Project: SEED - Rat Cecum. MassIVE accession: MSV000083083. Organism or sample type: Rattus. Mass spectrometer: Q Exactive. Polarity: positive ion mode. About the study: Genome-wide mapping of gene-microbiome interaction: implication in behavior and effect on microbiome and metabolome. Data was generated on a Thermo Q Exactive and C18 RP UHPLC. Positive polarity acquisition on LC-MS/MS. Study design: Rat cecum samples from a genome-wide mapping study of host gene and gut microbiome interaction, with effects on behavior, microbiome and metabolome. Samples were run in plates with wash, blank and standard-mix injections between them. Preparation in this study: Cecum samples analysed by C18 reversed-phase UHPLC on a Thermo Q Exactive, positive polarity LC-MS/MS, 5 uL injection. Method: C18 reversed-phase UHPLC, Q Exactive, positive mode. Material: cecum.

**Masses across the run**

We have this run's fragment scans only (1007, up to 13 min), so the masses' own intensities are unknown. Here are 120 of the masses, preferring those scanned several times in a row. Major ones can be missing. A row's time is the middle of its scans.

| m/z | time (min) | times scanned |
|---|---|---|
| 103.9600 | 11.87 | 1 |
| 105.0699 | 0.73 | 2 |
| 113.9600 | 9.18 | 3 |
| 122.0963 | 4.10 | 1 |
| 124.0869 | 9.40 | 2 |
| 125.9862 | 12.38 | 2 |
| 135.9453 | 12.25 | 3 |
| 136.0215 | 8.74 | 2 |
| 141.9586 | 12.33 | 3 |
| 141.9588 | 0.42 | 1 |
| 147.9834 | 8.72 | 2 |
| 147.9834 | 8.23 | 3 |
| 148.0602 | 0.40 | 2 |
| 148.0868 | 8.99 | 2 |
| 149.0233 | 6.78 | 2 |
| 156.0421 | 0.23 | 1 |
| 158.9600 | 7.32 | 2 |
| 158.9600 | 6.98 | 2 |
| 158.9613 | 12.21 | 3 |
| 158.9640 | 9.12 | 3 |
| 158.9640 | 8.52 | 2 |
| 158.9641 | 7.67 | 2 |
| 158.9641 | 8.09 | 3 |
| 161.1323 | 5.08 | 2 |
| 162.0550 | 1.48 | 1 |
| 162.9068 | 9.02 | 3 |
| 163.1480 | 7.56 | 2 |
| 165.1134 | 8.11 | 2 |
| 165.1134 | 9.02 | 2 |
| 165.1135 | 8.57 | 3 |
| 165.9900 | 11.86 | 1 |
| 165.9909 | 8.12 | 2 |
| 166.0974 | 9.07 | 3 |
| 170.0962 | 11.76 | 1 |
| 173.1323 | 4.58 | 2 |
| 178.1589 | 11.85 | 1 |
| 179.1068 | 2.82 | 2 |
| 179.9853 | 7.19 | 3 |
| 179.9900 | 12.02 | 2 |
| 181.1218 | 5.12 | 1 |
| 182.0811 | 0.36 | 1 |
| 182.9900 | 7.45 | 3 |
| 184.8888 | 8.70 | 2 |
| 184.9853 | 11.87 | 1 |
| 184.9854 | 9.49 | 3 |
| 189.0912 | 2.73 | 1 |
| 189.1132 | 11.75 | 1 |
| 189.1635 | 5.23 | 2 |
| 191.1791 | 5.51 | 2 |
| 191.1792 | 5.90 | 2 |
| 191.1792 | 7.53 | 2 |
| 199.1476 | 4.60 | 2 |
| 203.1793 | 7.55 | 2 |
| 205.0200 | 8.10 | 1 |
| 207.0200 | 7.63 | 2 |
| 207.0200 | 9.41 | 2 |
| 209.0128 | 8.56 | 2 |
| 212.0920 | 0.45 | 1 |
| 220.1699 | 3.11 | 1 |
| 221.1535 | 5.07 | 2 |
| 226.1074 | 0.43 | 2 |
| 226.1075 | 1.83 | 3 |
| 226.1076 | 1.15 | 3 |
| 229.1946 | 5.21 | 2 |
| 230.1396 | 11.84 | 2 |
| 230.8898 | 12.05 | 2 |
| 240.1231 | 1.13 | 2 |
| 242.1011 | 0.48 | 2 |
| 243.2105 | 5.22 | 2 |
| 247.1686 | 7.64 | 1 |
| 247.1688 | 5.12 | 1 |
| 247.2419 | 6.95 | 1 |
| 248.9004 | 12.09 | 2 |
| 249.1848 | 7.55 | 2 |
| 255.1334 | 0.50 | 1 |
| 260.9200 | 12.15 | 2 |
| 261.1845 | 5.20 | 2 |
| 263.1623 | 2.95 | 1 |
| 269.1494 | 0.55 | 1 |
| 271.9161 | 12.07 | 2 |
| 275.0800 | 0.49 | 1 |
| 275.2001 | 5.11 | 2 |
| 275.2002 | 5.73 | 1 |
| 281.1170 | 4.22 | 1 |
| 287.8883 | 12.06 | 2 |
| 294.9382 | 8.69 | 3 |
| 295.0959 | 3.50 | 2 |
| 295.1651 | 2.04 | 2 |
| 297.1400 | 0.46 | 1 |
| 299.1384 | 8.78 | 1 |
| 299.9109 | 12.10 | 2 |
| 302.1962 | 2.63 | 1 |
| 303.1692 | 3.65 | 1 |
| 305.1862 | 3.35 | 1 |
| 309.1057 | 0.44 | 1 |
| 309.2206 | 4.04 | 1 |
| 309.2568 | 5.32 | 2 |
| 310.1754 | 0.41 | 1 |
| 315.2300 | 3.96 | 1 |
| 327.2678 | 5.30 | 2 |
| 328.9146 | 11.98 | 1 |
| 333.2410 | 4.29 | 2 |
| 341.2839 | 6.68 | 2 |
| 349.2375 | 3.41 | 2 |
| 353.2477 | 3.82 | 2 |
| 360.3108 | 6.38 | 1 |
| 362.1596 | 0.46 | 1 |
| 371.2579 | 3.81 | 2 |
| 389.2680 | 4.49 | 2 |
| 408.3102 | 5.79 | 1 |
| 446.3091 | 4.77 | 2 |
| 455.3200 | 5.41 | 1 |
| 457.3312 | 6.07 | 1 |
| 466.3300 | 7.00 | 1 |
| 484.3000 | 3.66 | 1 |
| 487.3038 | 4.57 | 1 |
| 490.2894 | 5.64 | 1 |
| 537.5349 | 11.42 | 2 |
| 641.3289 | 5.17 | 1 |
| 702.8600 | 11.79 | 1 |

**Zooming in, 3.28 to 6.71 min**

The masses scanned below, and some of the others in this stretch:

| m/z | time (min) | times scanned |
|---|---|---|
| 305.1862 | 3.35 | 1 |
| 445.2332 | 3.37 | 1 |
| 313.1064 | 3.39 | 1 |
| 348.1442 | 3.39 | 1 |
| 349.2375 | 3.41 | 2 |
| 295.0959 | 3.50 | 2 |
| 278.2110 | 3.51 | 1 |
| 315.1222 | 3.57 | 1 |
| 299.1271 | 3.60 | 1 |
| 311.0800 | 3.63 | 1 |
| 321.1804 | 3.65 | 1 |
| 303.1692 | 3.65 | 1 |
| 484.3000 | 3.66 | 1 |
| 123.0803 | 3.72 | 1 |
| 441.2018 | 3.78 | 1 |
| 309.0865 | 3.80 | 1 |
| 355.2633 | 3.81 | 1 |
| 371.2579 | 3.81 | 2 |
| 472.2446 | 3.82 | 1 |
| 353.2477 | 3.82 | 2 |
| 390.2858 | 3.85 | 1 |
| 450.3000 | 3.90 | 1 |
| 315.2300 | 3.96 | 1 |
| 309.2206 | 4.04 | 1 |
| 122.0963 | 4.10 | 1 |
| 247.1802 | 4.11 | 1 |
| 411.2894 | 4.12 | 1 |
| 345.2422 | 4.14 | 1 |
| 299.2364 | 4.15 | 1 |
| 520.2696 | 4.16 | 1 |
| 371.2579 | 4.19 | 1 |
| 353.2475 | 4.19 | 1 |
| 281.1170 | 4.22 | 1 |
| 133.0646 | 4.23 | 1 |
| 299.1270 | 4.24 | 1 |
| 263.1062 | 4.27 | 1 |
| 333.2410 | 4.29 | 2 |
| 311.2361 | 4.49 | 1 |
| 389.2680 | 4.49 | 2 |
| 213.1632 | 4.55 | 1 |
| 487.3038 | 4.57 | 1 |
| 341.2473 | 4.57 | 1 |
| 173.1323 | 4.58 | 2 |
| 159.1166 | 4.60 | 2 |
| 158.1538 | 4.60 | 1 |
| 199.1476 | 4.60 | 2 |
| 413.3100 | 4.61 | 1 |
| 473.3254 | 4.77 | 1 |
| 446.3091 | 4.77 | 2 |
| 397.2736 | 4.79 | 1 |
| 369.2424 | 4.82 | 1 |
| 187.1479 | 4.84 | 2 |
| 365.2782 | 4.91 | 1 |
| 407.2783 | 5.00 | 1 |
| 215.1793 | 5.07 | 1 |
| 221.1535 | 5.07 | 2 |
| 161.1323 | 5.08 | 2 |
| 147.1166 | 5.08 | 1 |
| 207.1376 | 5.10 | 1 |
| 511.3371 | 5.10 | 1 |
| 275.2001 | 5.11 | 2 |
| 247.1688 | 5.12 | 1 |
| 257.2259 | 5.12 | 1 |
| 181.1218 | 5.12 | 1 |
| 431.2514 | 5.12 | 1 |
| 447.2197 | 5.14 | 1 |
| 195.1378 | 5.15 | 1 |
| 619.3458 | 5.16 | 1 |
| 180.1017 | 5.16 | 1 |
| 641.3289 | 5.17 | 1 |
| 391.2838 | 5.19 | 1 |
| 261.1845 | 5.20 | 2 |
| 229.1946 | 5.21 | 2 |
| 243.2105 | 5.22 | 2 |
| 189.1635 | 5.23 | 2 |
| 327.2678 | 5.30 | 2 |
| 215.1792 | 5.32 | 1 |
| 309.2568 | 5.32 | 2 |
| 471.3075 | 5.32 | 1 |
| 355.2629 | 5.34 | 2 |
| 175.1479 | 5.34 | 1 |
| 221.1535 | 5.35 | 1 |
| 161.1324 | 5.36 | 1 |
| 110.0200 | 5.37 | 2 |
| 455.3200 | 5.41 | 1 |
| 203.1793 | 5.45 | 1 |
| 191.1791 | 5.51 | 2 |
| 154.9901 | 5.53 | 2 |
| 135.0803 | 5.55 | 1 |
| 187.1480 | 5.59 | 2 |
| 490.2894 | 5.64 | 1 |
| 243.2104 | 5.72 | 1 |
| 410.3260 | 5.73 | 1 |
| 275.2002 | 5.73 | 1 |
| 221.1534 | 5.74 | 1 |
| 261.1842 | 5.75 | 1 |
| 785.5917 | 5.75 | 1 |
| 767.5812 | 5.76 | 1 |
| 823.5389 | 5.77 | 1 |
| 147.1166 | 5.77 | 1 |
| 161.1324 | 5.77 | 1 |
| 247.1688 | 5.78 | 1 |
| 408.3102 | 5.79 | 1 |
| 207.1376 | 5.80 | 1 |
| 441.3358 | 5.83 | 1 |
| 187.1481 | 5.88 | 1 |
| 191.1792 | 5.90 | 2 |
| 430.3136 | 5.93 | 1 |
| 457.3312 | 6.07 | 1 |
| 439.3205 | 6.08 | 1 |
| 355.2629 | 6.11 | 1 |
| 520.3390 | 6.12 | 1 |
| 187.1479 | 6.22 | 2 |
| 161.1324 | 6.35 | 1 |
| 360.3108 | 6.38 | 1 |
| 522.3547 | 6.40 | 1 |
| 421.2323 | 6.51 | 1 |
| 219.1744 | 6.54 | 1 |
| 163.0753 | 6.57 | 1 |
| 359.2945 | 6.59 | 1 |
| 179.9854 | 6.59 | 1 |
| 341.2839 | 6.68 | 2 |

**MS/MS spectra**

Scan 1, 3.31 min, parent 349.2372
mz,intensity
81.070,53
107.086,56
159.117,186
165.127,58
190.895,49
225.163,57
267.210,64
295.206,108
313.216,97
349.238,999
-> Composition C21H33O4+; not identified further. Confidence 0.98.
Candidates for C21H32O4 [M+H]+, with the chance of each:
C=CC1CCC2C3CC(=O)C4(O)CC(O)C(O)CC4(C)C3CCC12C: 5%
CC(=O)C1CCC2C1(C)CCC1C23CCC2(O)CC(O)CCC12CO3: 4%
CC(=O)C1CC(O)C2(O)C3CC=C4CC(O)CCC4(C)C3CCC12C: 4%
something else: 87%
Assigned peaks:
81.070: C6H9+
107.086: C8H11+
159.117: C12H15+
165.127: C11H17O+
267.210: C20H27+
295.206: C21H27O+
313.216: C21H29O2+
349.238: C21H33O4+ (precursor)

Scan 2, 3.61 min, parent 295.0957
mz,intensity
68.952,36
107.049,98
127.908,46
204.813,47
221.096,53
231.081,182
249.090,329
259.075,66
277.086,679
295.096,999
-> Composition C18H15O4+; not identified further. Confidence 0.99.
Assigned peaks:
107.049: C7H7O+
221.096: C16H13O+
231.081: C17H11O+
249.090: C17H13O2+
259.075: C18H11O2+
277.086: C18H13O3+
295.096: C18H15O4+ (precursor)

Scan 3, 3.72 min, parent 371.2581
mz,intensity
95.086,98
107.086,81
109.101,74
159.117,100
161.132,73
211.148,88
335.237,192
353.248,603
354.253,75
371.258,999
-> Composition C24H35O3+; not identified further. Confidence 1.00. Class: Steroids and steroid derivatives.
Assigned peaks:
95.086: C7H11+
107.086: C8H11+
109.101: C8H13+
159.117: C12H15+
161.132: C12H17+
211.148: C16H19+
335.237: C24H31O+
353.248: C24H33O2+
371.258: C24H35O3+ (precursor)

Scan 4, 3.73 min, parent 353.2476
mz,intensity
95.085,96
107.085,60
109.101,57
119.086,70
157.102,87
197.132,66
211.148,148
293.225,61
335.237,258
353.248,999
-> Composition C24H33O2+; not identified further. Confidence 0.99. Class: Steroids and steroid derivatives.
Assigned peaks:
95.085: C7H11+
107.085: C8H11+
109.101: C8H13+
119.086: C9H11+
157.102: C12H13+
197.132: C15H17+
211.148: C16H19+
293.225: C22H29+
335.237: C24H31O+
353.248: C24H33O2+ (precursor)

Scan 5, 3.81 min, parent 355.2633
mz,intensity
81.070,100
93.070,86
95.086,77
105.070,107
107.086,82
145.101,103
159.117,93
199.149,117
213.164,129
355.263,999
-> Composition C24H35O2+; not identified further. Confidence 1.00. Class: Steroids and steroid derivatives.
Assigned peaks:
81.070: C6H9+
93.070: C7H9+
95.086: C7H11+
105.070: C8H9+
107.086: C8H11+
145.101: C11H13+
159.117: C12H15+
199.149: C15H19+
213.164: C16H21+
355.263: C24H35O2+ (precursor)

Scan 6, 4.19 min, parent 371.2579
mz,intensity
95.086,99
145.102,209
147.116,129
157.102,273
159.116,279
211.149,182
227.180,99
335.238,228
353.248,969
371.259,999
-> Composition C24H35O3+; not identified further. Confidence 1.00. Class: Steroids and steroid derivatives.
Assigned peaks:
95.086: C7H11+
145.102: C11H13+
147.116: C11H15+
157.102: C12H13+
159.116: C12H15+
227.180: C17H23+
353.248: C24H33O2+
371.259: C24H35O3+ (precursor)

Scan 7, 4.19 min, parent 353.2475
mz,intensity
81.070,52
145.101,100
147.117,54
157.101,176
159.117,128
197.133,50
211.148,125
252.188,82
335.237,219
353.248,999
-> Composition C24H33O2+; not identified further. Confidence 0.99. Class: Steroids and steroid derivatives.
Assigned peaks:
81.070: C6H9+
145.101: C11H13+
147.117: C11H15+
157.101: C12H13+
159.117: C12H15+
211.148: C16H19+
252.188: C19H24+•
335.237: C24H31O+
353.248: C24H33O2+ (precursor)

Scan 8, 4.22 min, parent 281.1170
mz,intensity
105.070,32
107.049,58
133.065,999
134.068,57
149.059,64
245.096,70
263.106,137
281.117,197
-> Composition C18H17O3+; not identified further. Confidence 0.98. Class: Furanoid lignans.
Assigned peaks:
107.049: C7H7O+
133.065: C9H9O+
149.059: C9H9O2+
245.096: C18H13O+
263.106: C18H15O2+
281.117: C18H17O3+ (precursor)

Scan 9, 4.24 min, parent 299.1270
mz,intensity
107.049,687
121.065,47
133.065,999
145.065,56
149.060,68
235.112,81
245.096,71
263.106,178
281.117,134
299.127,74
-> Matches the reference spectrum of Enterolactone. Formula C18H18O4, ion [M+H]+, structure O=C1OCC(Cc2cccc(O)c2)C1Cc1cccc(O)c1. Belongs to Furanoid lignans.
Assigned peaks:
107.049: C7H7O+ (*Cc1cccc(O)c1)
121.065: C8H9O+
133.065: C9H9O+
145.065: C10H9O+
149.060: C9H9O2+
235.112: C17H15O+
245.096: C18H13O+
263.106: C18H15O2+
281.117: C18H17O3+
299.127: C18H19O4+ (precursor)

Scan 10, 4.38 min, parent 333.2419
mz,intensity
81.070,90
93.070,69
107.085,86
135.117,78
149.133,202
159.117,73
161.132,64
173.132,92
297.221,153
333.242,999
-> Composition C21H33O3+; not identified further. Confidence 1.00. Class: Steroids and steroid derivatives.
Assigned peaks:
81.070: C6H9+
93.070: C7H9+
107.085: C8H11+
135.117: C10H15+
149.133: C11H17+
159.117: C12H15+
161.132: C12H17+
173.132: C13H17+
297.221: C21H29O+
333.242: C21H33O3+ (precursor)

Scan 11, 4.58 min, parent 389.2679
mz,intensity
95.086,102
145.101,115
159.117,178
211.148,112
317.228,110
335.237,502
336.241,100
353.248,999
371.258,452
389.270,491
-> Composition C24H37O4+; not identified further. Confidence 1.00. Class: Steroids and steroid derivatives.
Assigned peaks:
95.086: C7H11+
145.101: C11H13+
159.117: C12H15+
211.148: C16H19+
317.228: C24H29+
335.237: C24H31O+
353.248: C24H33O2+
371.258: C24H35O3+
389.270: C24H37O4+ (precursor)

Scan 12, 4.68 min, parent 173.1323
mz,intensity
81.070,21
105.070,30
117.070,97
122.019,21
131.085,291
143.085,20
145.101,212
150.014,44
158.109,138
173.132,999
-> Composition C13H17+; not identified further. Confidence 1.00.
Assigned peaks:
81.070: C6H9+
105.070: C8H9+
117.070: C9H9+
131.085: C10H11+
143.085: C11H11+
145.101: C11H13+
158.109: C12H14+•
173.132: C13H17+ (precursor)

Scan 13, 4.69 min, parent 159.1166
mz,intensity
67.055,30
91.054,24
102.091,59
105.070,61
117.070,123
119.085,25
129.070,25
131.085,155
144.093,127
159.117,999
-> Composition C12H15+; not identified further. Confidence 1.00.
Assigned peaks:
67.055: C5H7+
91.054: C7H7+
105.070: C8H9+
117.070: C9H9+
119.085: C9H11+
129.070: C10H9+
131.085: C10H11+
144.093: C11H12+•
159.117: C12H15+ (precursor)

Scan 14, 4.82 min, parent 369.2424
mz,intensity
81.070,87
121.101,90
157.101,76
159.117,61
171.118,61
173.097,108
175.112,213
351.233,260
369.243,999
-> Composition C24H33O3+; not identified further. Confidence 1.00. Class: Steroids and steroid derivatives.
Candidates for C24H32O3 [M+H]+, with the chance of each:
CC12CCC(O)CC1=CC(=O)C1C2CCC2(C)C(C3=CCCC3)C(=O)CC12: 7%
CC(CCC(=O)O)C1CCC2C3=CCC4=CC(=O)CCC4(C)C3=CCC21C (in silico): 6%
something else: 87%
Assigned peaks:
81.070: C6H9+
121.101: C9H13+
157.101: C12H13+
159.117: C12H15+
171.118: C13H15+
173.097: C12H13O+
175.112: C12H15O+
351.233: C24H31O2+
369.243: C24H33O3+ (precursor)

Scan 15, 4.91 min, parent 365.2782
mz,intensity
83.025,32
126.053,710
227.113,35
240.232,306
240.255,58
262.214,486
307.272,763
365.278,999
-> Lauramidopropyl betaine, CCCCCCCCCCCC(=O)NCCC[N+](C)(C)CC(=O)[O-] or a close isomer (C19H38N2O3, [M+Na]+). Confidence 0.94. Class: Carboxylic acids and derivatives.
Assigned peaks:
83.025: C3H3N2O+
126.053: C4H9NNaO2+
240.232: C15H30NO+
262.214: C15H29NNaO+
307.272: C17H36N2NaO+
365.278: C19H38N2NaO3+ (precursor)

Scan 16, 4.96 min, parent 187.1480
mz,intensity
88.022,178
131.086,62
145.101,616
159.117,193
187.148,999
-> Composition C14H19+; not identified further. Confidence 1.00.
Assigned peaks:
131.086: C10H11+
145.101: C11H13+
159.117: C12H15+
187.148: C14H19+ (precursor)

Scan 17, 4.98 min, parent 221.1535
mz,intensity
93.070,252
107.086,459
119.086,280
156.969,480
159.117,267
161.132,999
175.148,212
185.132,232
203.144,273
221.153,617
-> Composition C14H21O2+; not identified further. Confidence 1.00.
Assigned peaks:
93.070: C7H9+
107.086: C8H11+
119.086: C9H11+
159.117: C12H15+
161.132: C12H17+
175.148: C13H19+
185.132: C14H17+
203.144: C14H19O+
221.153: C14H21O2+ (precursor)

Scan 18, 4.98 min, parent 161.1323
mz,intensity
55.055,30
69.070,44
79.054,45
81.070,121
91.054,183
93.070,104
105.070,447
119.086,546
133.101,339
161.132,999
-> Composition C12H17+; not identified further. Confidence 0.99.
Assigned peaks:
55.055: C4H7+
69.070: C5H9+
79.054: C6H7+
81.070: C6H9+
91.054: C7H7+
93.070: C7H9+
105.070: C8H9+
119.086: C9H11+
133.101: C10H13+
161.132: C12H17+ (precursor)

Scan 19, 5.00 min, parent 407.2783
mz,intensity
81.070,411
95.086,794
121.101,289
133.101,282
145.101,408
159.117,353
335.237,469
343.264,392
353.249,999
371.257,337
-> C24H39O5+; most likely C24H38O5 as [M+H]+. No structure assigned. Confidence 0.94. Class: Steroids and steroid derivatives.
Candidates for C24H38O5 [M+H]+, with the chance of each:
CC(CCC(=O)O)C1CCC2C3C(=O)C(O)C4CC(O)CCC4(C)C3CCC12C: 14%
3alpha,12beta-Dihydroxy-11-oxo-5beta-cholan-24-oic Acid, CC(CCC(=O)O)C1CCC2C3CCC4CC(O)CCC4(C)C3C(=O)C(O)C12C: 6%
7-Ketodeoxycholic acid, CC(CCC(=O)O)C1CCC2C3C(=O)CC4CC(O)CCC4(C)C3CC(O)C12C: 4%
CC(CCC(=O)O)C1CCC2C3CCC4CC(O)CCC4(C)C3CC(=O)OC12C: 4%
something else: 72%
Assigned peaks:
81.070: C6H9+
95.086: C7H11+
121.101: C9H13+
133.101: C10H13+
145.101: C11H13+
159.117: C12H15+
335.237: C24H31O+
343.264: C23H35O2+
353.249: C24H33O2+
371.257: C24H35O3+

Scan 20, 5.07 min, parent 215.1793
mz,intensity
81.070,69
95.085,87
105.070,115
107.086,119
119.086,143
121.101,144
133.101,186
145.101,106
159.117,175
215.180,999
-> Composition C16H23+; not identified further. Confidence 1.00.
Assigned peaks:
81.070: C6H9+
95.085: C7H11+
105.070: C8H9+
107.086: C8H11+
119.086: C9H11+
121.101: C9H13+
133.101: C10H13+
145.101: C11H13+
159.117: C12H15+
215.180: C16H23+ (precursor)

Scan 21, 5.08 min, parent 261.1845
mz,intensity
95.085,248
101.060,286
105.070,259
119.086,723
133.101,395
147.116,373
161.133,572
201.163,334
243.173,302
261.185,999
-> Composition C17H25O2+; not identified further. Confidence 1.00.
Assigned peaks:
95.085: C7H11+
101.060: C5H9O2+
105.070: C8H9+
119.086: C9H11+
133.101: C10H13+
147.116: C11H15+
161.133: C12H17+
201.163: C15H21+
243.173: C17H23O+
261.185: C17H25O2+ (precursor)

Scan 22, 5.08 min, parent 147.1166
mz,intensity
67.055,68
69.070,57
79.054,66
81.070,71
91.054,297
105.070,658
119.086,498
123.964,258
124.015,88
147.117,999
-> Composition C11H15+; not identified further. Confidence 1.00.
Assigned peaks:
67.055: C5H7+
69.070: C5H9+
79.054: C6H7+
81.070: C6H9+
91.054: C7H7+
105.070: C8H9+
119.086: C9H11+
147.117: C11H15+ (precursor)

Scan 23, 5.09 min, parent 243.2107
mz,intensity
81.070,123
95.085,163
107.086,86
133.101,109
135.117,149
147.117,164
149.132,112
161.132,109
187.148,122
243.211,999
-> Composition C18H27+; not identified further. Confidence 1.00.
Assigned peaks:
81.070: C6H9+
95.085: C7H11+
107.086: C8H11+
133.101: C10H13+
135.117: C10H15+
147.117: C11H15+
149.132: C11H17+
161.132: C12H17+
187.148: C14H19+
243.211: C18H27+ (precursor)

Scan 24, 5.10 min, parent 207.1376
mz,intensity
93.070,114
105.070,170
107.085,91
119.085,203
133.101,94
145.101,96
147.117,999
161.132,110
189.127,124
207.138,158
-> Composition C13H19O2+; not identified further. Confidence 1.00.
Assigned peaks:
93.070: C7H9+
105.070: C8H9+
107.085: C8H11+
119.085: C9H11+
133.101: C10H13+
145.101: C11H13+
147.117: C11H15+
161.132: C12H17+
189.127: C13H17O+
207.138: C13H19O2+ (precursor)

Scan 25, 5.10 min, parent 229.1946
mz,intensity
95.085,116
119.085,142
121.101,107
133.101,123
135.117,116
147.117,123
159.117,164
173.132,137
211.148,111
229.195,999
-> Composition C17H25+; not identified further. Confidence 0.99.
Assigned peaks:
95.085: C7H11+
119.085: C9H11+
121.101: C9H13+
133.101: C10H13+
135.117: C10H15+
147.117: C11H15+
159.117: C12H15+
173.132: C13H17+
229.195: C17H25+ (precursor)

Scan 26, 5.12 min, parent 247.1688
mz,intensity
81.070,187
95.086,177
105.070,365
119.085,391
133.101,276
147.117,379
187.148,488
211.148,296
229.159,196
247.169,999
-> Composition C16H23O2+; not identified further. Confidence 1.00.
Assigned peaks:
81.070: C6H9+
95.086: C7H11+
105.070: C8H9+
119.085: C9H11+
133.101: C10H13+
147.117: C11H15+
187.148: C14H19+
211.148: C16H19+
229.159: C16H21O+
247.169: C16H23O2+ (precursor)

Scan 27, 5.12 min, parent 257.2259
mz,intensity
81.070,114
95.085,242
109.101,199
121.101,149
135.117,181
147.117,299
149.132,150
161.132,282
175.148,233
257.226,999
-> Composition C19H29+; not identified further. Confidence 1.00. Class: Steroids and steroid derivatives.
Candidates, with the chance of each:
Androstane-3,17-diol, CC12CCC3C(CCC4CC(O)CCC43C)C1CCC2O as [M+H-2H2O]+: 14%
CC12CCCC1C1CC=C3CC(O)CCC3(C)C1CC2 as [M+H-H2O]+: 9%
CC12CCCC=C1CCC1C2CCC2(C)C(O)CCC12 as [M+H-H2O]+: 9%
something else: 68%
Assigned peaks:
81.070: C6H9+
95.085: C7H11+
109.101: C8H13+
121.101: C9H13+
135.117: C10H15+
147.117: C11H15+
149.132: C11H17+
161.132: C12H17+
175.148: C13H19+
257.226: C19H29+ (precursor)

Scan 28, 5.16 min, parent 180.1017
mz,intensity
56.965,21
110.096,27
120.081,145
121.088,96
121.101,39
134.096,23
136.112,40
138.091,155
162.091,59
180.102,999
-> Composition C10H14NO2+; not identified further. Confidence 0.99.
Assigned peaks:
110.096: C7H12N+
120.081: C8H10N+
121.088: C8H11N+•
121.101: C9H13+
134.096: C9H12N+
136.112: C9H14N+
138.091: C8H12NO+
162.091: C10H12NO+
180.102: C10H14NO2+ (precursor)

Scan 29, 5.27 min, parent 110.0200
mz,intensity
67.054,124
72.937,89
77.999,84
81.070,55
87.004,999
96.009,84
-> Likely inorganic or metal-containing ion. This scan alone may not settle the call. Confidence 0.90.

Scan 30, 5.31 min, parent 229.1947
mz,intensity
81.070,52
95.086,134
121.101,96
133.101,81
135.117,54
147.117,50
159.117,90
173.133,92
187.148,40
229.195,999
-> Composition C17H25+; not identified further. Confidence 0.99.
Assigned peaks:
81.070: C6H9+
95.086: C7H11+
121.101: C9H13+
133.101: C10H13+
135.117: C10H15+
147.117: C11H15+
159.117: C12H15+
173.133: C13H17+
187.148: C14H19+
229.195: C17H25+ (precursor)

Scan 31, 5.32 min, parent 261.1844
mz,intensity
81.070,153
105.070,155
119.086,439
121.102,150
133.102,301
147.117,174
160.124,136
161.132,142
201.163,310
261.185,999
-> Composition C17H25O2+; not identified further. Confidence 1.00.
Assigned peaks:
81.070: C6H9+
105.070: C8H9+
119.086: C9H11+
121.102: C9H13+
133.102: C10H13+
147.117: C11H15+
160.124: C12H16+•
161.132: C12H17+
201.163: C15H21+
261.185: C17H25O2+ (precursor)

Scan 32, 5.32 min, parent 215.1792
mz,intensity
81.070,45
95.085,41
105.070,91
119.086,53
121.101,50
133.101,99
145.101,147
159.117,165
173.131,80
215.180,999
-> Composition C16H23+; not identified further. Confidence 1.00.
Assigned peaks:
81.070: C6H9+
95.085: C7H11+
105.070: C8H9+
119.086: C9H11+
121.101: C9H13+
133.101: C10H13+
145.101: C11H13+
159.117: C12H15+
215.180: C16H23+ (precursor)

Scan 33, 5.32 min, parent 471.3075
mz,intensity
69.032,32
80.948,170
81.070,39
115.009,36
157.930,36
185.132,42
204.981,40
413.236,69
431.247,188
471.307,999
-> Tentative composition C27H44NaO5+. This scan alone may not settle the call.

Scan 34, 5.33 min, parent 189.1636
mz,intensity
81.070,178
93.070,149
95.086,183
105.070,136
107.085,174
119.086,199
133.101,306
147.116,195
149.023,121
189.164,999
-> Composition C14H21+; not identified further. Confidence 1.00.
Assigned peaks:
81.070: C6H9+
93.070: C7H9+
95.086: C7H11+
105.070: C8H9+
107.085: C8H11+
119.086: C9H11+
133.101: C10H13+
147.116: C11H15+
189.164: C14H21+ (precursor)

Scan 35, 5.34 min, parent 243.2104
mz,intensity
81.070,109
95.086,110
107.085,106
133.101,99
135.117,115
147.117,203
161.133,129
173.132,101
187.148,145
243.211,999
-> Composition C18H27+; not identified further. Confidence 1.00.
Assigned peaks:
81.070: C6H9+
95.086: C7H11+
107.085: C8H11+
133.101: C10H13+
135.117: C10H15+
147.117: C11H15+
161.133: C12H17+
173.132: C13H17+
187.148: C14H19+
243.211: C18H27+ (precursor)

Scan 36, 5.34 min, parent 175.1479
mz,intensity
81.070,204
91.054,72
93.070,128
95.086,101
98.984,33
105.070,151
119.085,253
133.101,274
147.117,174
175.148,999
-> Composition C13H19+; not identified further. Confidence 1.00.
Assigned peaks:
81.070: C6H9+
91.054: C7H7+
93.070: C7H9+
95.086: C7H11+
105.070: C8H9+
119.085: C9H11+
133.101: C10H13+
147.117: C11H15+
175.148: C13H19+ (precursor)

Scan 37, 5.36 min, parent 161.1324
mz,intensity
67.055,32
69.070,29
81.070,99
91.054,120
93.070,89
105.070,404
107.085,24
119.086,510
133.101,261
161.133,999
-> Composition C12H17+; not identified further. Confidence 0.99.
Assigned peaks:
67.055: C5H7+
69.070: C5H9+
81.070: C6H9+
91.054: C7H7+
93.070: C7H9+
105.070: C8H9+
107.085: C8H11+
119.086: C9H11+
133.101: C10H13+
161.133: C12H17+ (precursor)

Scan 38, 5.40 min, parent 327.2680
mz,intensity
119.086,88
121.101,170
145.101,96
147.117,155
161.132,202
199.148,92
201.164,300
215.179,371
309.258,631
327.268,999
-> Composition C23H35O+; not identified further. Confidence 0.98. Class: Steroids and steroid derivatives.
Candidates, with the chance of each:
C=C1C=CCC23CCC4C(CCC5CC(O)CCC54C)C2CCC13 as [M+H]+: 18%
C#CC(C)C1CCC2C3CC=C4CC(O)CCC4(C)C3CCC12C as [M+H]+: 9%
CC1CC(O)CC2CCC3=C4CCC5CCCCC5C4=CCC3C12 as [M+H]+: 5%
C=C=CC(O)C1CCC2C3CCC4CC(O)CCC4(C)C3CCC12C as [M+H-H2O]+: 4%
something else: 64%
Assigned peaks:
119.086: C9H11+
121.101: C9H13+
145.101: C11H13+
147.117: C11H15+
161.132: C12H17+
199.148: C15H19+
201.164: C15H21+
215.179: C16H23+
309.258: C23H33+
327.268: C23H35O+ (precursor)

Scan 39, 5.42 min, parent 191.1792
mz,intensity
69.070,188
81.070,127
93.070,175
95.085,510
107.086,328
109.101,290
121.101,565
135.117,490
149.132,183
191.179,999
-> Composition C14H23+; not identified further. Confidence 1.00.
Assigned peaks:
69.070: C5H9+
81.070: C6H9+
93.070: C7H9+
95.085: C7H11+
107.086: C8H11+
109.101: C8H13+
121.101: C9H13+
135.117: C10H15+
149.132: C11H17+
191.179: C14H23+ (precursor)

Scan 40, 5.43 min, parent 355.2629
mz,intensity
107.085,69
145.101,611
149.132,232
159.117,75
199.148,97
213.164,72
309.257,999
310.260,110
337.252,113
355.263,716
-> Composition C24H35O2+; not identified further. Confidence 1.00. Class: Steroids and steroid derivatives.
Assigned peaks:
107.085: C8H11+
145.101: C11H13+
149.132: C11H17+
159.117: C12H15+
199.148: C15H19+
213.164: C16H21+
309.257: C23H33+
337.252: C24H33O+
355.263: C24H35O2+ (precursor)

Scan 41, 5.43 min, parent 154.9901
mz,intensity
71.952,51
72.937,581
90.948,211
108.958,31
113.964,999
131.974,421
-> Likely inorganic or metal-containing ion. Confidence 0.80.

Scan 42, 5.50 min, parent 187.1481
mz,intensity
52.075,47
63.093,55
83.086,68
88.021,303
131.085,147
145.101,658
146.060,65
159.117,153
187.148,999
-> Composition C14H19+; not identified further. Confidence 1.00.
Assigned peaks:
83.086: C6H11+
131.085: C10H11+
145.101: C11H13+
159.117: C12H15+
187.148: C14H19+ (precursor)

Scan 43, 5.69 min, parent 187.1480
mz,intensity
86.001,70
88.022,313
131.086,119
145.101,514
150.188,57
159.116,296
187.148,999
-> Composition C14H19+; not identified further. Confidence 1.00.
Assigned peaks:
131.086: C10H11+
145.101: C11H13+
159.116: C12H15+
187.148: C14H19+ (precursor)

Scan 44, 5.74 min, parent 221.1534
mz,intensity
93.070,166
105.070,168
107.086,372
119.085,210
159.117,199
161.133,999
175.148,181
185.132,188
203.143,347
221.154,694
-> Composition C14H21O2+; not identified further. Confidence 1.00.
Assigned peaks:
93.070: C7H9+
105.070: C8H9+
107.086: C8H11+
119.085: C9H11+
159.117: C12H15+
161.133: C12H17+
175.148: C13H19+
185.132: C14H17+
203.143: C14H19O+
221.154: C14H21O2+ (precursor)

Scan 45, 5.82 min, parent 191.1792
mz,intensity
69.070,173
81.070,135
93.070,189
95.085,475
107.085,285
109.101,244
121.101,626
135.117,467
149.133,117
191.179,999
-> Composition C14H23+; not identified further. Confidence 1.00.
Assigned peaks:
69.070: C5H9+
81.070: C6H9+
93.070: C7H9+
95.085: C7H11+
107.085: C8H11+
109.101: C8H13+
121.101: C9H13+
135.117: C10H15+
149.133: C11H17+
191.179: C14H23+ (precursor)

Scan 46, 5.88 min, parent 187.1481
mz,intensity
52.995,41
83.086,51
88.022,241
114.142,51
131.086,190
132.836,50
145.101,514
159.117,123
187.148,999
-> Composition C14H19+; not identified further. Confidence 1.00.
Assigned peaks:
83.086: C6H11+
131.086: C10H11+
145.101: C11H13+
159.117: C12H15+
187.148: C14H19+ (precursor)

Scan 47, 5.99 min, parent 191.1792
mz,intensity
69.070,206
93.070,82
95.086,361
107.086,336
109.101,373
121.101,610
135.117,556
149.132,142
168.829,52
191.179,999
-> Composition C14H23+; not identified further. Confidence 1.00.
Assigned peaks:
69.070: C5H9+
93.070: C7H9+
95.086: C7H11+
107.086: C8H11+
109.101: C8H13+
121.101: C9H13+
135.117: C10H15+
149.132: C11H17+
191.179: C14H23+ (precursor)

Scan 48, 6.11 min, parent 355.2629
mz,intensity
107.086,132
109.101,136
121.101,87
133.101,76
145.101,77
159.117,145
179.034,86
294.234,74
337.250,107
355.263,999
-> Composition C24H35O2+; not identified further. Confidence 0.94.
Assigned peaks:
107.086: C8H11+
109.101: C8H13+
121.101: C9H13+
133.101: C10H13+
145.101: C11H13+
159.117: C12H15+
294.234: C22H30+•
355.263: C24H35O2+ (precursor)

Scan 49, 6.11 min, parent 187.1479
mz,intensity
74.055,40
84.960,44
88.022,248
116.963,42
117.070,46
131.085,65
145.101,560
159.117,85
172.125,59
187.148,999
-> Composition C14H19+; not identified further. Confidence 1.00.
Assigned peaks:
117.070: C9H9+
131.085: C10H11+
145.101: C11H13+
159.117: C12H15+
172.125: C13H16+•
187.148: C14H19+ (precursor)

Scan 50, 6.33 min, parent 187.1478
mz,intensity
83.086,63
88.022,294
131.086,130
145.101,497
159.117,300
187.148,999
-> Composition C14H19+; not identified further. Confidence 1.00.
Assigned peaks:
83.086: C6H11+
131.086: C10H11+
145.101: C11H13+
159.117: C12H15+
187.148: C14H19+ (precursor)

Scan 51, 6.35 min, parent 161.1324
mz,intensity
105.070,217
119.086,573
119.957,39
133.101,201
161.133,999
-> Composition C12H17+; not identified further. Confidence 1.00.
Candidates for C12H18O [M+H-H2O]+, with the chance of each:
CC1(C)C2CC=C(C3(O)CC3)C1C2: 13%
2-ethenyl-6-ethylidenebicyclo[2.2.2]octan-2-ol, C=CC1(O)CC2CCC1C(=CC)C2: 8%
something else: 79%
Assigned peaks:
105.070: C8H9+
119.086: C9H11+
133.101: C10H13+
161.133: C12H17+ (precursor)

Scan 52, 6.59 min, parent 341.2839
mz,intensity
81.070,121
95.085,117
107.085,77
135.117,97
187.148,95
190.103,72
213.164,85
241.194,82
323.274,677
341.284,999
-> Composition C24H37O+; not identified further. Confidence 1.00.
Assigned peaks:
81.070: C6H9+
95.085: C7H11+
107.085: C8H11+
135.117: C10H15+
187.148: C14H19+
213.164: C16H21+
241.194: C18H25+
323.274: C24H35+
341.284: C24H37O+ (precursor)

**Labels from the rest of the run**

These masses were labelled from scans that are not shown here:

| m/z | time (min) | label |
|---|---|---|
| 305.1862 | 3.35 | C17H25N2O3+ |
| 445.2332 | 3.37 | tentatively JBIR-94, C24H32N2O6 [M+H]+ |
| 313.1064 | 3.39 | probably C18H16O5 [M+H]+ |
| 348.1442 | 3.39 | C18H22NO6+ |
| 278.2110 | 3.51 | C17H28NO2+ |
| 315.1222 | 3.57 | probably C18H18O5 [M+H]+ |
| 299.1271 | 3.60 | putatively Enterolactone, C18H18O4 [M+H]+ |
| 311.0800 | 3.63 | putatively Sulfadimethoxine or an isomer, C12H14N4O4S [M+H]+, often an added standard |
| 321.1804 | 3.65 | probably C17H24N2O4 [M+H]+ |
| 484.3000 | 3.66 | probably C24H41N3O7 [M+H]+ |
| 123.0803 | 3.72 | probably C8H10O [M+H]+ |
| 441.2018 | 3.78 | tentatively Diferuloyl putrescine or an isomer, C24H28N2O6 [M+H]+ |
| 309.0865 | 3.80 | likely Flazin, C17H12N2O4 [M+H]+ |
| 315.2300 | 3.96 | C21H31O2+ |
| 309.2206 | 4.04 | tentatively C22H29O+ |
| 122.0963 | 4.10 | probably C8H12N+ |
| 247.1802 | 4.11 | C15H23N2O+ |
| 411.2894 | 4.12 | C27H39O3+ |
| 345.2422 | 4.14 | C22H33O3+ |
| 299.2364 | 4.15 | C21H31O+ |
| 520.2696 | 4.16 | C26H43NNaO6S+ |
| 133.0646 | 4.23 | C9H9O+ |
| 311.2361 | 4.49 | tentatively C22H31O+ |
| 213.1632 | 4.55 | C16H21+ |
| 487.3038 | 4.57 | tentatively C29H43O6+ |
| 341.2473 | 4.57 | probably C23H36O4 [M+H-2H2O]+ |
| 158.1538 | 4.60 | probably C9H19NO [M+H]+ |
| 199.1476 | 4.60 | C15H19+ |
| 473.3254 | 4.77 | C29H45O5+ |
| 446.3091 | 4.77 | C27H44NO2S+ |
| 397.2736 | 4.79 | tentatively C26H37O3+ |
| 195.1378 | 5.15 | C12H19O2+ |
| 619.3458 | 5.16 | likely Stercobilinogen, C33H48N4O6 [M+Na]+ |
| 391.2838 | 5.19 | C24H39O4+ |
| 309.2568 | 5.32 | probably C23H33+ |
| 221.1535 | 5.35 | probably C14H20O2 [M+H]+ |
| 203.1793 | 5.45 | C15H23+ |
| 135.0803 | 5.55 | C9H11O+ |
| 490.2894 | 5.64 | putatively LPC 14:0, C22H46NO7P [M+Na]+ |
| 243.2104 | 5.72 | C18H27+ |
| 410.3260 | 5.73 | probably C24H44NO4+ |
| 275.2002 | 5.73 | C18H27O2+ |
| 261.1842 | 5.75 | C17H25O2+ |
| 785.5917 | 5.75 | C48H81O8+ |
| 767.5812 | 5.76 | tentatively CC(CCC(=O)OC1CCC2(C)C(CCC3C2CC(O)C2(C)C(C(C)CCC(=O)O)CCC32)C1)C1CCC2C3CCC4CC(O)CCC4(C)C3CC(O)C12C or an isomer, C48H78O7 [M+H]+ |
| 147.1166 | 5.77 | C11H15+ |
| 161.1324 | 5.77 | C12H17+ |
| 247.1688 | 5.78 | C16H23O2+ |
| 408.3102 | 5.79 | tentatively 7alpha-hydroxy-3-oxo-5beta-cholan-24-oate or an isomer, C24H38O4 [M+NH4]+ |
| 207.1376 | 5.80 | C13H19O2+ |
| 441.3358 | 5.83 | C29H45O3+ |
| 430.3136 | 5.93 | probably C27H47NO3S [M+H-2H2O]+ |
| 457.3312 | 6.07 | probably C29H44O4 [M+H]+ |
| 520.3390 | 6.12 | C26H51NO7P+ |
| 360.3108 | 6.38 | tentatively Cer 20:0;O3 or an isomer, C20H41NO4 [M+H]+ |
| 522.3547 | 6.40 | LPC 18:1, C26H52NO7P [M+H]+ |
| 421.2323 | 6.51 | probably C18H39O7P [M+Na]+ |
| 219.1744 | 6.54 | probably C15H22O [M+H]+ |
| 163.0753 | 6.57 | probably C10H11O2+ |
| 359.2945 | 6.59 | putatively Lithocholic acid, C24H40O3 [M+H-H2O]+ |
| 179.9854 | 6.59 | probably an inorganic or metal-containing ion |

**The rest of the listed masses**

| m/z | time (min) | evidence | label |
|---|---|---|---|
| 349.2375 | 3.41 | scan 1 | C21H33O4+ |
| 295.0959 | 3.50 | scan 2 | C18H15O4+ |
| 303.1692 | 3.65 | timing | probably [M+H-H2O]+ of the molecule that gives 321.1804 (C17H24N2O4) |
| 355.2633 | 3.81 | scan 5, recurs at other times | C24H35O2+ (perhaps background, or a peak's tail) |
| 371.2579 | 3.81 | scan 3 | C24H35O3+ |
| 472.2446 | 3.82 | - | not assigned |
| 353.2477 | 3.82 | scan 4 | C24H33O2+ |
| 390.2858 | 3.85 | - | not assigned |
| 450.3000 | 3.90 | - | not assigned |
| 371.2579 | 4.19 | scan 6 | C24H35O3+ |
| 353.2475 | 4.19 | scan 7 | C24H33O2+ |
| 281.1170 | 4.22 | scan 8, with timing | probably [M+H-H2O]+ of the molecule that gives 299.1270 (putatively Enterolactone) |
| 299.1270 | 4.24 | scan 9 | putatively Enterolactone, C18H18O4 [M+H]+ |
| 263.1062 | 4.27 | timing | probably [M+H-2H2O]+ of the molecule that gives 299.1270 (putatively Enterolactone) |
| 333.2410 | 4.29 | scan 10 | C21H33O3+ |
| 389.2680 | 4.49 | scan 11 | C24H37O4+ |
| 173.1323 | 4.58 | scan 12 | C13H17+ |
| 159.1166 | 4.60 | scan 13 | C12H15+ |
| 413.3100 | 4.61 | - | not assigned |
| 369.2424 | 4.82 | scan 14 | C24H33O3+ |
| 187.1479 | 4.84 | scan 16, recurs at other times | C14H19+ (perhaps background, or a peak's tail) |
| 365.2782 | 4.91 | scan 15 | Lauramidopropyl betaine or an isomer, C19H38N2O3 [M+Na]+, usually a lab contaminant |
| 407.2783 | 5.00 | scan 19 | probably C24H38O5 [M+H]+ |
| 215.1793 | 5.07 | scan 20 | C16H23+ |
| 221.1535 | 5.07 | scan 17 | C14H21O2+ |
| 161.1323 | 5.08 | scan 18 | C12H17+ |
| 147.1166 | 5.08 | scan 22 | C11H15+ |
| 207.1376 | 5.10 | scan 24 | C13H19O2+ |
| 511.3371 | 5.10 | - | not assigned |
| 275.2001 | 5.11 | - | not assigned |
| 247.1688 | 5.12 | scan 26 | C16H23O2+ |
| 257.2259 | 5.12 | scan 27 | C19H29+ |
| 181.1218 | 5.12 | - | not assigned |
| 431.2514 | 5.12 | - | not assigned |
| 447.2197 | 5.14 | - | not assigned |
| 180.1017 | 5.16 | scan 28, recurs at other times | C10H14NO2+ (perhaps background, or a peak's tail) |
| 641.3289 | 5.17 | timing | probably [M+2Na-H]+ of the molecule that gives 619.3458 (likely Stercobilinogen) |
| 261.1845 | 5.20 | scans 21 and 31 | C17H25O2+ |
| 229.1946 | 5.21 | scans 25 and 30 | C17H25+ |
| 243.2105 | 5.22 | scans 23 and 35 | C18H27+ |
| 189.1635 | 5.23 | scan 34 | C14H21+ |
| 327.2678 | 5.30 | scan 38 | C23H35O+ |
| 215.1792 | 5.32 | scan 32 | C16H23+ |
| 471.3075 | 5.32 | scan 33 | tentatively C27H44NaO5+ |
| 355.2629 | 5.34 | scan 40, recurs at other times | C24H35O2+ (perhaps background, or a peak's tail) |
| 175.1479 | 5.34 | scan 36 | C13H19+ |
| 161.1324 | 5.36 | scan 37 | C12H17+ |
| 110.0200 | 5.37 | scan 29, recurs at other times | probably an inorganic or metal-containing ion (perhaps background, or a peak's tail) |
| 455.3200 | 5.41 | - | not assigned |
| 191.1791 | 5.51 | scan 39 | C14H23+ |
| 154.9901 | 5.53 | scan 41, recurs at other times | probably an inorganic or metal-containing ion (perhaps background, or a peak's tail) |
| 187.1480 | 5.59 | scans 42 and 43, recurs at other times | C14H19+ (perhaps background, or a peak's tail) |
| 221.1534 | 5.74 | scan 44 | C14H21O2+ |
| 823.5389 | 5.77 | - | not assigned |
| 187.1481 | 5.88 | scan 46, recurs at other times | C14H19+ (perhaps background, or a peak's tail) |
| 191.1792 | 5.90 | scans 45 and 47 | C14H23+ |
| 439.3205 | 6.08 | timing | probably [M+H-H2O]+ of the molecule that gives 457.3312 (C29H44O4) |
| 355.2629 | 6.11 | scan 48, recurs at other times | C24H35O2+ (perhaps background, or a peak's tail) |
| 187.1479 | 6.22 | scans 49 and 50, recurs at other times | C14H19+ (perhaps background, or a peak's tail) |
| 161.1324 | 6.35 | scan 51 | C12H17+ |
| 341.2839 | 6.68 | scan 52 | C24H37O+ |

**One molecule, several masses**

- At 3.65 min, 2 masses probably come from one molecule, C17H24N2O4: 321.1804 [M+H]+ and 303.1692 [M+H-H2O]+.
- At 4.24 min, 3 masses probably come from one molecule, putatively Enterolactone (C18H18O4): 299.1270 [M+H]+, 281.1170 [M+H-H2O]+ and 263.1062 [M+H-2H2O]+.
- At 5.16 min, 2 masses probably come from one molecule, likely Stercobilinogen (C33H48N4O6): 619.3458 [M+Na]+ and 641.3289 [M+2Na-H]+.
- At 6.07 min, 2 masses probably come from one molecule, C29H44O4: 457.3312 [M+H]+ and 439.3205 [M+H-H2O]+.